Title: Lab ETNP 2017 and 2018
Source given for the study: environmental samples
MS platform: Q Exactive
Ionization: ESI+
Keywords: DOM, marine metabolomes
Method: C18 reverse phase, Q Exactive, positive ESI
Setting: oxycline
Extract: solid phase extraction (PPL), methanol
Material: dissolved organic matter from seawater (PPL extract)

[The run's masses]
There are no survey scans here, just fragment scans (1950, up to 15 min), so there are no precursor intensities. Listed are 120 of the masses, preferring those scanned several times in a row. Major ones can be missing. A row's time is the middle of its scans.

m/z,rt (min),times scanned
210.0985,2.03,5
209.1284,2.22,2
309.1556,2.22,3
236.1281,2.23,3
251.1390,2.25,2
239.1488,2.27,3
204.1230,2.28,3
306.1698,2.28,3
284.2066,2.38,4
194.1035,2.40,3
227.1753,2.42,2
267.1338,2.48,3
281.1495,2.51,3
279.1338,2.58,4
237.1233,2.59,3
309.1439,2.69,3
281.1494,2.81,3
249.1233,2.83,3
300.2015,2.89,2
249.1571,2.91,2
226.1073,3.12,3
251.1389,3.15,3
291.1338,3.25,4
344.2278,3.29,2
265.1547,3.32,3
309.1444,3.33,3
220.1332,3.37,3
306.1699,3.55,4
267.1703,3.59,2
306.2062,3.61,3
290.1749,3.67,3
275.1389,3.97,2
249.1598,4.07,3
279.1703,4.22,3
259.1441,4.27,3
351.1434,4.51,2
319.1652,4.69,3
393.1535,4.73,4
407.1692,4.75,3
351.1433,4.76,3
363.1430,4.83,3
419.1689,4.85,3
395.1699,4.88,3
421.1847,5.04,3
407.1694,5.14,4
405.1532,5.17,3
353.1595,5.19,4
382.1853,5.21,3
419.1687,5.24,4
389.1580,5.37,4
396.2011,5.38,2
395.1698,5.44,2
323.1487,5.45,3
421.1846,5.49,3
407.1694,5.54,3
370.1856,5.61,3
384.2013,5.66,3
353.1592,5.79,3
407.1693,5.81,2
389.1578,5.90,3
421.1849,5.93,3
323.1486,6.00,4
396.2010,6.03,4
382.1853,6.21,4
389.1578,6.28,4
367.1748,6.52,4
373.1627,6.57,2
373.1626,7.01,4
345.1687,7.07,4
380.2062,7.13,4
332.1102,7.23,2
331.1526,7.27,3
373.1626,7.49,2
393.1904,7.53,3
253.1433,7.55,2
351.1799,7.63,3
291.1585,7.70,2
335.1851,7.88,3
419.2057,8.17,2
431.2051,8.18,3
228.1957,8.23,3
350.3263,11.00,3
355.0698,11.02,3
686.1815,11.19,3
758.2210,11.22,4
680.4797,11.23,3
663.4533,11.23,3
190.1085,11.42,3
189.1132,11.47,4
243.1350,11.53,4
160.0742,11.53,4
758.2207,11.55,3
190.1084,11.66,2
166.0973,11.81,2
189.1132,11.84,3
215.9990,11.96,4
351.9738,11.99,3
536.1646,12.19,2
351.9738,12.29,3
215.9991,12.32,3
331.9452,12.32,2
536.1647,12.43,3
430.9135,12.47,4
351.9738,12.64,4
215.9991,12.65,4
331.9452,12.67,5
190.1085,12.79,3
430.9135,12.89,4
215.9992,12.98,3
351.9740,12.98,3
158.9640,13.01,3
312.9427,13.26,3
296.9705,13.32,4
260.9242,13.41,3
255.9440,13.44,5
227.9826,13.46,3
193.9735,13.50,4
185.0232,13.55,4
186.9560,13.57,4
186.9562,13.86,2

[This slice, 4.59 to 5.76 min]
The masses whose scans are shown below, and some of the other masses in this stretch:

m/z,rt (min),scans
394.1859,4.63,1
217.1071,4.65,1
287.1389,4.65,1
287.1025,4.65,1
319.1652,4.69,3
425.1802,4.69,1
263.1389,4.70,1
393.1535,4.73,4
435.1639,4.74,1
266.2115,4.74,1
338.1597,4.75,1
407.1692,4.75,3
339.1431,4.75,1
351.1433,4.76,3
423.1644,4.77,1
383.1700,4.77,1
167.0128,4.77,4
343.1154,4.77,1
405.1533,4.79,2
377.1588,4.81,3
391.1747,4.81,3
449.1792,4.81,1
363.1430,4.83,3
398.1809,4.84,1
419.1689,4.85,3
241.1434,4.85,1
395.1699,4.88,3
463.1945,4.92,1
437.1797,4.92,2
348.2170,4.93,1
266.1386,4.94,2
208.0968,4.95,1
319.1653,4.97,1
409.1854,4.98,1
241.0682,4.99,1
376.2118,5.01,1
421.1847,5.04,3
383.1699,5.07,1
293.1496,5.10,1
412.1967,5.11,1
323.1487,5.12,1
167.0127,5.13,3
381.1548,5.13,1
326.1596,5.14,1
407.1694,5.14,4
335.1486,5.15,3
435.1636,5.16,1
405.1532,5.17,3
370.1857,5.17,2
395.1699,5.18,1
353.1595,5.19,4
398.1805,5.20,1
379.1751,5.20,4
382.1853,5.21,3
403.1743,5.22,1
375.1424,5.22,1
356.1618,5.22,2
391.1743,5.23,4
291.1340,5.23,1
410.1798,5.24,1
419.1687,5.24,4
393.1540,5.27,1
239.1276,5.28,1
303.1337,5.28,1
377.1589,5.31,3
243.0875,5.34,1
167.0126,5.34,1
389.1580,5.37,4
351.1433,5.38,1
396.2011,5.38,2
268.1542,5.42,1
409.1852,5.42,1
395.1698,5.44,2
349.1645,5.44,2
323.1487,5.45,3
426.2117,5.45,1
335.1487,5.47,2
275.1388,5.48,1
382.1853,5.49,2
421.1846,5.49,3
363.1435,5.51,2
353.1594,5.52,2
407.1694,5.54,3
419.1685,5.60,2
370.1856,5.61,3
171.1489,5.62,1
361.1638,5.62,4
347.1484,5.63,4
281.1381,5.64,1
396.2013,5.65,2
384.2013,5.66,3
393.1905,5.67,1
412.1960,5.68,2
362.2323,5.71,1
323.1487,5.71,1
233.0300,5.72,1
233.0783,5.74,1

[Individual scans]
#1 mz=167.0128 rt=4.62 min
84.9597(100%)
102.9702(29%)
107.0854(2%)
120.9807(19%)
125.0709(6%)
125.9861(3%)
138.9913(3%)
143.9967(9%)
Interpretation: Likely inorganic or metal-containing ion.

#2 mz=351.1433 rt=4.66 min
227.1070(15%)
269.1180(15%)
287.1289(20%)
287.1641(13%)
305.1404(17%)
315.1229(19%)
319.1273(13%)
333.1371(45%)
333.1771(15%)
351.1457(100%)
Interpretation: Precursor loses 2 H2O to 315.1229. Composition C18H23O7+; not identified further.
Candidates for C18H22O7 [M+H]+, with the chance of each: CCc1oc(=O)cc2c1CC1OC(=O)C3(C)C(O)C(O)C(O)C2(C)C13, p=0.10 | other, p=0.90

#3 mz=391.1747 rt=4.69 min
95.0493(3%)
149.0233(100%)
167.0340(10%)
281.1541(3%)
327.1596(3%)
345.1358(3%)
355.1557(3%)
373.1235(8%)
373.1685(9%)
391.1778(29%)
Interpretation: C21H27O7+; most likely C21H26O7 as [M+H]+. No structure assigned.
Candidates for C21H26O7 [M+H]+, with the chance of each: Salvinorin B, COC(=O)C1CC(O)C(=O)C2C1(C)CCC1C(=O)OC(c3ccoc3)CC12C, p=0.12 | C=C1CC23CC1(O)CCC2C12C=COC(O1)C(C)(C(=O)OC)C2C3C(=O)OC, p=0.10 | CCOC(=O)C1CC(O)CC2C1C1CC3(OC(c4ccoc4)CC23C)C(=O)O1, p=0.06 | other, p=0.72

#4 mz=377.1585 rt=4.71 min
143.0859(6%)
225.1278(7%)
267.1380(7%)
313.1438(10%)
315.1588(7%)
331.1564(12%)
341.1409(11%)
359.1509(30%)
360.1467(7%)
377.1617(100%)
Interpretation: Precursor loses CH2O2 + H2O to 313.1438. C20H25O7+; most likely C20H24O7 as [M+H]+. No structure assigned. Likely class: Prenol lipids.
Candidates for C20H24O7 [M+H]+, with the chance of each: Ailanthone, C=C1C(O)C2(O)OCC34C(CC5C(C)=CC(=O)C(O)C5(C)C23)OC(=O)CC14, p=0.16 | Shinjudilactone, CC1=CC(=O)C(O)C2(C)C1CC1OC(=O)CC3C(C)C4(O)C(=O)OCC13C42, p=0.16 | C=C1CC23CC1(O)CCC2C12OC(=O)C(C)(C(=O)CC1O)C2C3C(=O)OC, p=0.03 | other, p=0.65

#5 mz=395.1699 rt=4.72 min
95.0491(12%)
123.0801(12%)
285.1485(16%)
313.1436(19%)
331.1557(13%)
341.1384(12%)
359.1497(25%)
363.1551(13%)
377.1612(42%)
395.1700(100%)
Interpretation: Precursor loses 2 H2O to 359.1497, 3 H2O to 341.1384. C20H27O8+; most likely C20H26O8 as [M+H]+. No structure assigned.
Candidates for C20H26O8 [M+H]+, with the chance of each: Glaucarubolone, CC1=CC(=O)C(O)C2(C)C1CC1OC(=O)C(O)C3C(C)C(O)C4(O)OCC13C42, p=0.15 | CC1=CC(=O)CC2(C)C1CC1OC(=O)C(O)C3(O)C4(C)OCC13C2C(O)C4O, p=0.11 | Samaderine E, CC1=CC(=O)C(O)C2(C)C1CC1OC(=O)CC3(O)C4(C)OCC13C2C(O)C4O, p=0.05 | other, p=0.69

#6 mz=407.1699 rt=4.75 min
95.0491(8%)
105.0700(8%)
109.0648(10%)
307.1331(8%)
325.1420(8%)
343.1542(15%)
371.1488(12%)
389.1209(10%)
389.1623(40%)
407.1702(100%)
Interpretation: Precursor loses 2 H2O to 371.1488, CH2O2 + H2O to 343.1542. Small ions: 109.0648 C7H9O+, 105.0700 C8H9+, 95.0491 C6H7O+.

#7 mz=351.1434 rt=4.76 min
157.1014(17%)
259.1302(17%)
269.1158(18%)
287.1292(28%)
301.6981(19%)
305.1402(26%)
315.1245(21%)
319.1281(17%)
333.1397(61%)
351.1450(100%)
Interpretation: Tentative composition C18H23O7+.

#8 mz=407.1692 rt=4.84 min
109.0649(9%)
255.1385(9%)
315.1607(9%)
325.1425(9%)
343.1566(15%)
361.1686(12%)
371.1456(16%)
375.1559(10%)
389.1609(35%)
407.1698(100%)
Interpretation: Composition C21H27O8+; not identified further.

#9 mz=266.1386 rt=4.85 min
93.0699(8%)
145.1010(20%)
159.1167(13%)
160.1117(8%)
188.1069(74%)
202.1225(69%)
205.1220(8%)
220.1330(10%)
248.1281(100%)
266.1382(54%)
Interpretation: Composition C14H20NO4+; not identified further.

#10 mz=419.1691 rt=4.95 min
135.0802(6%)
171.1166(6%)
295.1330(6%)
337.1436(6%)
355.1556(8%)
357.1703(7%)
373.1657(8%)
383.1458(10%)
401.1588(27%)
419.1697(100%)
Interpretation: Composition C22H27O8+; not identified further.

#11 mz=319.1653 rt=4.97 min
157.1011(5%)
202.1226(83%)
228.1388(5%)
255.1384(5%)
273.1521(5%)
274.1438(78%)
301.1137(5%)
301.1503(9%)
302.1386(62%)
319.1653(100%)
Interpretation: Tentative composition C17H23N2O4+.

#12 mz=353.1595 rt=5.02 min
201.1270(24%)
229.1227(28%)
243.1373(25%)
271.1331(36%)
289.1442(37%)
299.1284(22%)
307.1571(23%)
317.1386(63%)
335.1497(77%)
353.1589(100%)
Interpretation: C18H25O7+; most likely C18H24O7 as [M+H]+. No structure assigned.
Candidates for C18H24O7 [M+H]+, with the chance of each: CC1C(=O)OC2CC34C5CC(C(C)(C)C)C3C(O)OC4(C(=O)O5)C21O, p=0.08 | CC(O)C1OC(=O)CC2C1CC1OC(=O)C3(C)C(O)C4OC4C2(C)C13 (in silico), p=0.07 | CC1C2OC3=C(C(=O)OC3(C)O)C(=O)C1(C)C1CCCCC1(O)C2O, p=0.06 | C=C(C)C1C2OC(=O)C1C1(O)C3OC3C3(CCC(C)(O)O3)C1(C)C2O, p=0.04 | other, p=0.75

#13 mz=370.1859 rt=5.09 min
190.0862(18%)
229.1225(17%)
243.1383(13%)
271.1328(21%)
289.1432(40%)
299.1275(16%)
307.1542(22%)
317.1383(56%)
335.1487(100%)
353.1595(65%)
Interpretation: Appears at about the same time as scan 12, and the two masses fit one molecule, C18H24O7, as [M+H]+ there and [M+NH4]+ here. So this ion is probably C18H28NO7+.

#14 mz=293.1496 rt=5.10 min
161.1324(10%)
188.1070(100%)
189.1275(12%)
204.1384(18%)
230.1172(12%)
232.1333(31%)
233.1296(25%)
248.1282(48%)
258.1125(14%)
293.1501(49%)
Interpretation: C15H21N2O4+; most likely C15H20N2O4 as [M+H]+. No structure assigned.

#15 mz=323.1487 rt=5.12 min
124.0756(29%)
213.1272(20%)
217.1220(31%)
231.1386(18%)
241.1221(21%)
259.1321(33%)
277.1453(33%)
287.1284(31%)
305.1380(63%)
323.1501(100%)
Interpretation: C17H23O6+; most likely C17H22O6 as [M+H]+. No structure assigned.
Candidates for C17H22O6 [M+H]+, with the chance of each: CC1CC2OC(=O)C3(C)C2C(OC3(C)O)C2(C)C(=O)C3OC3C12, p=0.08 | CC1CCC23C4C(=O)OC2(OC2OC(=O)C4C2(C)C3(C)C)C1O, p=0.06 | Manginoid F, CC12CC34CC5(OC3(O1)C1(O)COC(C1)C4=O)C2CCC5(C)O, p=0.03 | other, p=0.83

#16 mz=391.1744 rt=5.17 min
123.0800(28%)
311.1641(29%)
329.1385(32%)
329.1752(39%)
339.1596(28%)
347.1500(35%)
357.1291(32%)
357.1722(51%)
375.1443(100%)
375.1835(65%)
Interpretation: Composition C21H27O7+; not identified further.

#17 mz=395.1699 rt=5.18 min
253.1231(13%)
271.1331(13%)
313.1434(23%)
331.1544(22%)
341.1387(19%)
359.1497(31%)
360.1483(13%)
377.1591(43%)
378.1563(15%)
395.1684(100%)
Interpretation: Composition C20H27O8+; not identified further. Likely class: Prenol lipids.

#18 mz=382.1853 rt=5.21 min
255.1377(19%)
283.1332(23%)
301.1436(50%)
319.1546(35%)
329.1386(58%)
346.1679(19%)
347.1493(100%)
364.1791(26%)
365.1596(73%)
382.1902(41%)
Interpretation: C19H28NO7+; most likely C19H24O7 as [M+NH4]+. No structure assigned.

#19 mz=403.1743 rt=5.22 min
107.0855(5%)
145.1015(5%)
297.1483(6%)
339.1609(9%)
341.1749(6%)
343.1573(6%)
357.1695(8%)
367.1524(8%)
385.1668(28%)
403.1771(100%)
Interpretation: Precursor loses 2 H2O to 367.1524, CH2O2 to 357.1695. Tentative composition C22H27O7+. A better scan would help confirm this.

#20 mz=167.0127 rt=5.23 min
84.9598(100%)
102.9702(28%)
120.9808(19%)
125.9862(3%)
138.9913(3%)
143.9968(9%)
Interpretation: Likely inorganic or metal-containing ion.

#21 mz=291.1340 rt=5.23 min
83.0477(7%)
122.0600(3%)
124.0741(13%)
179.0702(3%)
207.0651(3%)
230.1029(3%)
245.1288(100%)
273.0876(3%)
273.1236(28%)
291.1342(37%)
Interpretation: C15H19N2O4+; most likely C15H18N2O4 as [M+H]+. No structure assigned.

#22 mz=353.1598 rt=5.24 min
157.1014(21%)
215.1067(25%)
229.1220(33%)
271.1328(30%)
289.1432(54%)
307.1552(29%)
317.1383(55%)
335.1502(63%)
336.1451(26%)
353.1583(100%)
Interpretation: Precursor loses H2O to 335.1502, 2 H2O to 317.1383, CH2O2 to 307.1552, CH2O2 + H2O to 289.1432. C18H25O7+; most likely C18H24O7 as [M+H]+. No structure assigned.

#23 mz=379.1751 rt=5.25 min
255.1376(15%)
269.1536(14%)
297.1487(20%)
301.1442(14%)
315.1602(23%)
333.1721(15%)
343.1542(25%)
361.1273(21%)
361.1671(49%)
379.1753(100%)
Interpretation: Precursor loses 2 H2O to 343.1542, CH2O2 + H2O to 315.1602. C20H27O7+; most likely C20H26O7 as [M+H]+. No structure assigned.

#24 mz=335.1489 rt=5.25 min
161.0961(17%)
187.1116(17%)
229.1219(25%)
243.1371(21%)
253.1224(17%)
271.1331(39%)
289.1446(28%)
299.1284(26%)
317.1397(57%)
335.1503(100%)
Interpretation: Precursor loses H2O to 317.1397, 2 H2O to 299.1284, CH2O2 to 289.1446, CH2O2 + H2O to 271.1331. C18H23O6+; most likely C18H22O6 as [M+H]+. No structure assigned.

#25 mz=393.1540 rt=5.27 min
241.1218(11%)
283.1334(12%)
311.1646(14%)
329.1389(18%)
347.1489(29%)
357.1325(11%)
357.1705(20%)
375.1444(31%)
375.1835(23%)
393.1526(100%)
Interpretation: Precursor loses H2O to 375.1444, 2 H2O to 357.1325, CH2O2 to 347.1489, CH2O2 + H2O to 329.1389. C20H25O8+; most likely C20H24O8 as [M+H]+. No structure assigned.

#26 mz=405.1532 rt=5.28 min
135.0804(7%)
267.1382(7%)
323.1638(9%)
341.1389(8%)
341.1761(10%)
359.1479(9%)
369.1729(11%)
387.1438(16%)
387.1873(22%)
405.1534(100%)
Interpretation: Precursor loses H2O to 387.1438, CH2O2 to 359.1479. Composition C21H25O8+; not identified further. A better scan would help confirm this.

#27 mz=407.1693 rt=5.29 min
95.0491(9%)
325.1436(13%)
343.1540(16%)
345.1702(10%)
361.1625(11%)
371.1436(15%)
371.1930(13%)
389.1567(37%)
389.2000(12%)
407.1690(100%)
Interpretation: Precursor loses CH2O2 + H2O to 343.1540. Tentative composition C21H27O8+.

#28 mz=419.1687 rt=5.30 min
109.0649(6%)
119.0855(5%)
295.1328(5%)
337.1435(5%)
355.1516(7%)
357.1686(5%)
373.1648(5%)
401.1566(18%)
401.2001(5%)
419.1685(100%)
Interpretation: Tentative composition C22H27O8+.

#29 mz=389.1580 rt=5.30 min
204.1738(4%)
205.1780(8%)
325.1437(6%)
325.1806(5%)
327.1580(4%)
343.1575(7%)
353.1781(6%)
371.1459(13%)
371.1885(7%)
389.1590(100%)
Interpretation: Tentative composition C19H26NaO7+. A better scan would help confirm this.

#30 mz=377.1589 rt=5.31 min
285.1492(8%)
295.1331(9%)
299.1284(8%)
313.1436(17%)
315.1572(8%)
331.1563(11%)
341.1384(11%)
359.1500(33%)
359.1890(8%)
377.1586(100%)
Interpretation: Composition C20H25O7+; not identified further.

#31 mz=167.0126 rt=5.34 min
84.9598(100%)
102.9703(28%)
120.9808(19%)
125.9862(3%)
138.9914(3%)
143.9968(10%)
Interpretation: Likely inorganic or metal-containing ion.

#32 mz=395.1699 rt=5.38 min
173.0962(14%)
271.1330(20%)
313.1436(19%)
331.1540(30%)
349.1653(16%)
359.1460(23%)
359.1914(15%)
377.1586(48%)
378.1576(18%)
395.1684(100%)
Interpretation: Precursor loses H2O to 377.1586, CH2O2 to 349.1653, CH2O2 + H2O to 331.1540. C20H27O8+; most likely C20H26O8 as [M+H]+. No structure assigned.

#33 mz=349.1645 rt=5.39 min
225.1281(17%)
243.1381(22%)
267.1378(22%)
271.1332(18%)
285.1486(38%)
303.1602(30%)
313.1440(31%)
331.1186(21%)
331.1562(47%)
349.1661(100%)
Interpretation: Precursor loses 2 H2O to 313.1440, CH2O2 to 303.1602, CH2O2 + H2O to 285.1486. C19H25O6+; most likely C19H24O6 as [M+H]+. No structure assigned.

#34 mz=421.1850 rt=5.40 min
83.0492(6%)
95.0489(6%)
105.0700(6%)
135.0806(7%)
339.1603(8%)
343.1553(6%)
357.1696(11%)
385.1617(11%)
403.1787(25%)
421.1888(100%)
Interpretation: Precursor loses CH2O2 + H2O to 357.1696. Small ions: 135.0806 C9H11O+, 105.0700 C8H9+, 95.0489 C6H7O+, 83.0492 C5H7O+.

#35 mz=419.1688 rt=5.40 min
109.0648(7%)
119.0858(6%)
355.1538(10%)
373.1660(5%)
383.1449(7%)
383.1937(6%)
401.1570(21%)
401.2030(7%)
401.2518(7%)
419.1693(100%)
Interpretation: Precursor loses CH2O2 + H2O to 355.1538. Composition C22H27O8+; not identified further.

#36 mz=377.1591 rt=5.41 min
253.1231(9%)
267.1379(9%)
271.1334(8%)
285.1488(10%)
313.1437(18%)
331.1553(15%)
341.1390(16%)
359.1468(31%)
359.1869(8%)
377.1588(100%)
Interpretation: Precursor loses 2 H2O to 341.1390, CH2O2 + H2O to 313.1437. Composition C20H25O7+; not identified further.

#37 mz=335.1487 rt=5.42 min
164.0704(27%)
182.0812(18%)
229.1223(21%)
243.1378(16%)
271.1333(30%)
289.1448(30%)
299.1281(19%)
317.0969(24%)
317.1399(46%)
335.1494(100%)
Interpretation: Precursor loses 2 H2O to 299.1281, CH2O2 + H2O to 271.1333. C18H23O6+; most likely C18H22O6 as [M+H]+. No structure assigned.

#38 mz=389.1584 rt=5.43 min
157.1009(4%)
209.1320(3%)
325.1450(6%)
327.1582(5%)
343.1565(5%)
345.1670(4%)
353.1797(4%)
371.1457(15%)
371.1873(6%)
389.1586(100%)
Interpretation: Tentative composition C21H25O7+. Possibly formed in the source.

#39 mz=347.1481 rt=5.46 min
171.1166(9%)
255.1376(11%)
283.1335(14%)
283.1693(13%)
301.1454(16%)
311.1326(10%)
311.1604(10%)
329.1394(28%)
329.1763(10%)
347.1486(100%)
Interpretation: Precursor loses C6H8O6 to 171.1166. C19H23O6+; most likely C19H22O6 as [M+H]+. No structure assigned.
Candidates for C19H22O6 [M+H]+, with the chance of each: Gibberellic acid, C=C1CC23CC1(O)CCC2C12C=CC(O)C(C)(C(=O)O1)C2C3C(=O)O, p=0.17 | Ponalactone A, CC(C)C1OC(=O)C=C2C1=CC1OC(=O)C3(C)C(O)C4OC4C2(C)C13, p=0.06 | other, p=0.77

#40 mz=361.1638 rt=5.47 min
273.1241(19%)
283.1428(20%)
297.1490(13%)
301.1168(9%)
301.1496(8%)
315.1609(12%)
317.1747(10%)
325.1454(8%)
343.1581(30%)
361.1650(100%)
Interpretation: Precursor loses CO2 to 317.1747, CH2O2 + H2O to 297.1490. Tentative composition C20H25O6+.

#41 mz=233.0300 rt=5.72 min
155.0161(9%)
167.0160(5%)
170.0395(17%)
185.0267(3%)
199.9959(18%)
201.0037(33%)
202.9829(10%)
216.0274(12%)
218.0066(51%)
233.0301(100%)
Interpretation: C9H13O3S2+; most likely C9H12O3S2 as [M+H]+. No structure assigned.

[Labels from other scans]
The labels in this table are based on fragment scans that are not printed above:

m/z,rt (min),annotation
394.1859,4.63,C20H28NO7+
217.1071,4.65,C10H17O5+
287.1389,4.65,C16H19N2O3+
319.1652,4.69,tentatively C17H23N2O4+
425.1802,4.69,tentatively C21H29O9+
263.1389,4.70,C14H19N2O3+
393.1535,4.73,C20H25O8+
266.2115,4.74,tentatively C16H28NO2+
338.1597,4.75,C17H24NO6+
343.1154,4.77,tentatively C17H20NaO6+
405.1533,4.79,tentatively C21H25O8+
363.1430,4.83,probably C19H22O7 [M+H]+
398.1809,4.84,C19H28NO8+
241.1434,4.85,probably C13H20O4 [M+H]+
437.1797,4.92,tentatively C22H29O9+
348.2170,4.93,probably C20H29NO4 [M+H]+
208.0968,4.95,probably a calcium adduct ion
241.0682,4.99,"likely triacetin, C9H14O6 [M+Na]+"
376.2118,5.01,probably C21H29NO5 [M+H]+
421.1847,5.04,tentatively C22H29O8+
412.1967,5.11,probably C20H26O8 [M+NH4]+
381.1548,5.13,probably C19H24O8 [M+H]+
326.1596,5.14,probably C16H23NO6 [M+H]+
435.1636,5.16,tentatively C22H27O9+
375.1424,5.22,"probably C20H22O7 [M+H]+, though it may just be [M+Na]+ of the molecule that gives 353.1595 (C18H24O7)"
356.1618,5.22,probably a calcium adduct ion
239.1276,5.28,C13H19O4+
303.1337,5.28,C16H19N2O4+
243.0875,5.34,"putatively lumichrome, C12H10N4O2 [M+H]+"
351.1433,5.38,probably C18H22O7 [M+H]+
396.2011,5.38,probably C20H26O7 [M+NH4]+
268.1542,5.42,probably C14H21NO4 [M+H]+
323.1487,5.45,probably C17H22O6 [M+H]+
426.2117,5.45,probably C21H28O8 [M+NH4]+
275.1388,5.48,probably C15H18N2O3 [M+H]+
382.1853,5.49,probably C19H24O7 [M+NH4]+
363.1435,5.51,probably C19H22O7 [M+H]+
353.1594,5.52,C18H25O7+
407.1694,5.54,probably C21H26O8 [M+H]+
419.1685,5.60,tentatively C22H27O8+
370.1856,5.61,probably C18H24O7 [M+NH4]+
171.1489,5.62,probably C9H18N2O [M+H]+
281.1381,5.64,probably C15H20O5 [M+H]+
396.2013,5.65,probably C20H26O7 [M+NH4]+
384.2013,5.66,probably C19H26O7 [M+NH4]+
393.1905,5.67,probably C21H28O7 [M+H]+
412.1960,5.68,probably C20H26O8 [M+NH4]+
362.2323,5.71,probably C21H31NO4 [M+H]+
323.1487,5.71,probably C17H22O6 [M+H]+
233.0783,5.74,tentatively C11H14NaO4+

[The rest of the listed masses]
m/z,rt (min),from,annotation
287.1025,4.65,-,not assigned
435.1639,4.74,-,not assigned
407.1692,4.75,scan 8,C21H27O8+
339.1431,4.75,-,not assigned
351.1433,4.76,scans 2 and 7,C18H23O7+
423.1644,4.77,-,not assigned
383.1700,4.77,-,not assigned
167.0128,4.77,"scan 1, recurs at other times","probably an inorganic or metal-containing ion (perhaps background, or a peak's tail)"
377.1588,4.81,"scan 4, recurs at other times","probably C20H24O7 [M+H]+ (perhaps background, or a peak's tail)"
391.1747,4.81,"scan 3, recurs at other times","probably C21H26O7 [M+H]+ (perhaps background, or a peak's tail)"
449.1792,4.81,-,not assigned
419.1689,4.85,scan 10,C22H27O8+
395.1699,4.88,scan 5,probably C20H26O8 [M+H]+
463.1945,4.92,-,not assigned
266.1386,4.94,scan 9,C14H20NO4+
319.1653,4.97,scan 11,tentatively C17H23N2O4+
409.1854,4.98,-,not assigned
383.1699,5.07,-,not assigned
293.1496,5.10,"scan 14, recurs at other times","probably C15H20N2O4 [M+H]+ (perhaps background, or a peak's tail)"
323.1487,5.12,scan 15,probably C17H22O6 [M+H]+
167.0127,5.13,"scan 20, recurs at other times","probably an inorganic or metal-containing ion (perhaps background, or a peak's tail)"
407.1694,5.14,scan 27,tentatively C21H27O8+
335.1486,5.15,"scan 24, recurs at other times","probably C18H22O6 [M+H]+ (perhaps background, or a peak's tail)"
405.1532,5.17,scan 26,probably C21H25O8+
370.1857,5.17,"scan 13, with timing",probably [M+NH4]+ of the molecule that gives 353.1595 (C18H24O7)
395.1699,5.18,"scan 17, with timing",probably [M+H]+ of the molecule that gives 412.1967 (C20H26O8)
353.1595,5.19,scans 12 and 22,probably C18H24O7 [M+H]+
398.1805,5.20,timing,probably [M+NH4]+ of the molecule that gives 381.1548 (C19H24O8)
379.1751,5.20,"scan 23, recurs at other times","probably C20H26O7 [M+H]+ (perhaps background, or a peak's tail)"
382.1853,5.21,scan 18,probably C19H24O7 [M+NH4]+
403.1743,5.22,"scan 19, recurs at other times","tentatively C22H27O7+ (perhaps background, or a peak's tail)"
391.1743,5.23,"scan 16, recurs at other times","C21H27O7+ (perhaps background, or a peak's tail)"
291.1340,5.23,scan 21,probably C15H18N2O4 [M+H]+
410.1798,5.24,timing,probably [M+NH4]+ of the molecule that gives 393.1540 (C20H24O8)
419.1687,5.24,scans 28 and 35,tentatively C22H27O8+
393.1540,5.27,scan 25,probably C20H24O8 [M+H]+
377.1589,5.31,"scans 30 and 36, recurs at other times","C20H25O7+ (perhaps background, or a peak's tail)"
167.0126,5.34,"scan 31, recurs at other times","probably an inorganic or metal-containing ion (perhaps background, or a peak's tail)"
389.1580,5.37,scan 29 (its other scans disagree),tentatively C19H26NaO7+
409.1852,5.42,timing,probably [M+H]+ of the molecule that gives 426.2117 (C21H28O8)
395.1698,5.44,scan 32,probably C20H26O8 [M+H]+
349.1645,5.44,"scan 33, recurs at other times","probably C19H24O6 [M+H]+ (perhaps background, or a peak's tail)"
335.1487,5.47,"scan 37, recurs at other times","probably C18H22O6 [M+H]+ (perhaps background, or a peak's tail)"
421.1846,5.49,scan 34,not assigned
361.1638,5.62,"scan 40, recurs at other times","tentatively C20H25O6+ (perhaps background, or a peak's tail)"
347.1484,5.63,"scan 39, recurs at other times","probably C19H22O6 [M+H]+ (perhaps background, or a peak's tail)"
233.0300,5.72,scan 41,probably C9H12O3S2 [M+H]+

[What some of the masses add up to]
- At 5.11 min, 2 masses probably come from one molecule, C20H26O8: 412.1967 [M+NH4]+ and 395.1699 [M+H]+.
- At 5.13 min, 2 masses probably come from one molecule, C19H24O8: 381.1548 [M+H]+ and 398.1805 [M+NH4]+.
- At 5.19 min, 2 masses probably come from one molecule, C18H24O7: 353.1595 [M+H]+ and 370.1857 [M+NH4]+.
- At 5.27 min, 2 masses probably come from one molecule, C20H24O8: 393.1540 [M+H]+ and 410.1798 [M+NH4]+.
- At 5.45 min, 2 masses probably come from one molecule, C21H28O8: 426.2117 [M+NH4]+ and 409.1852 [M+H]+.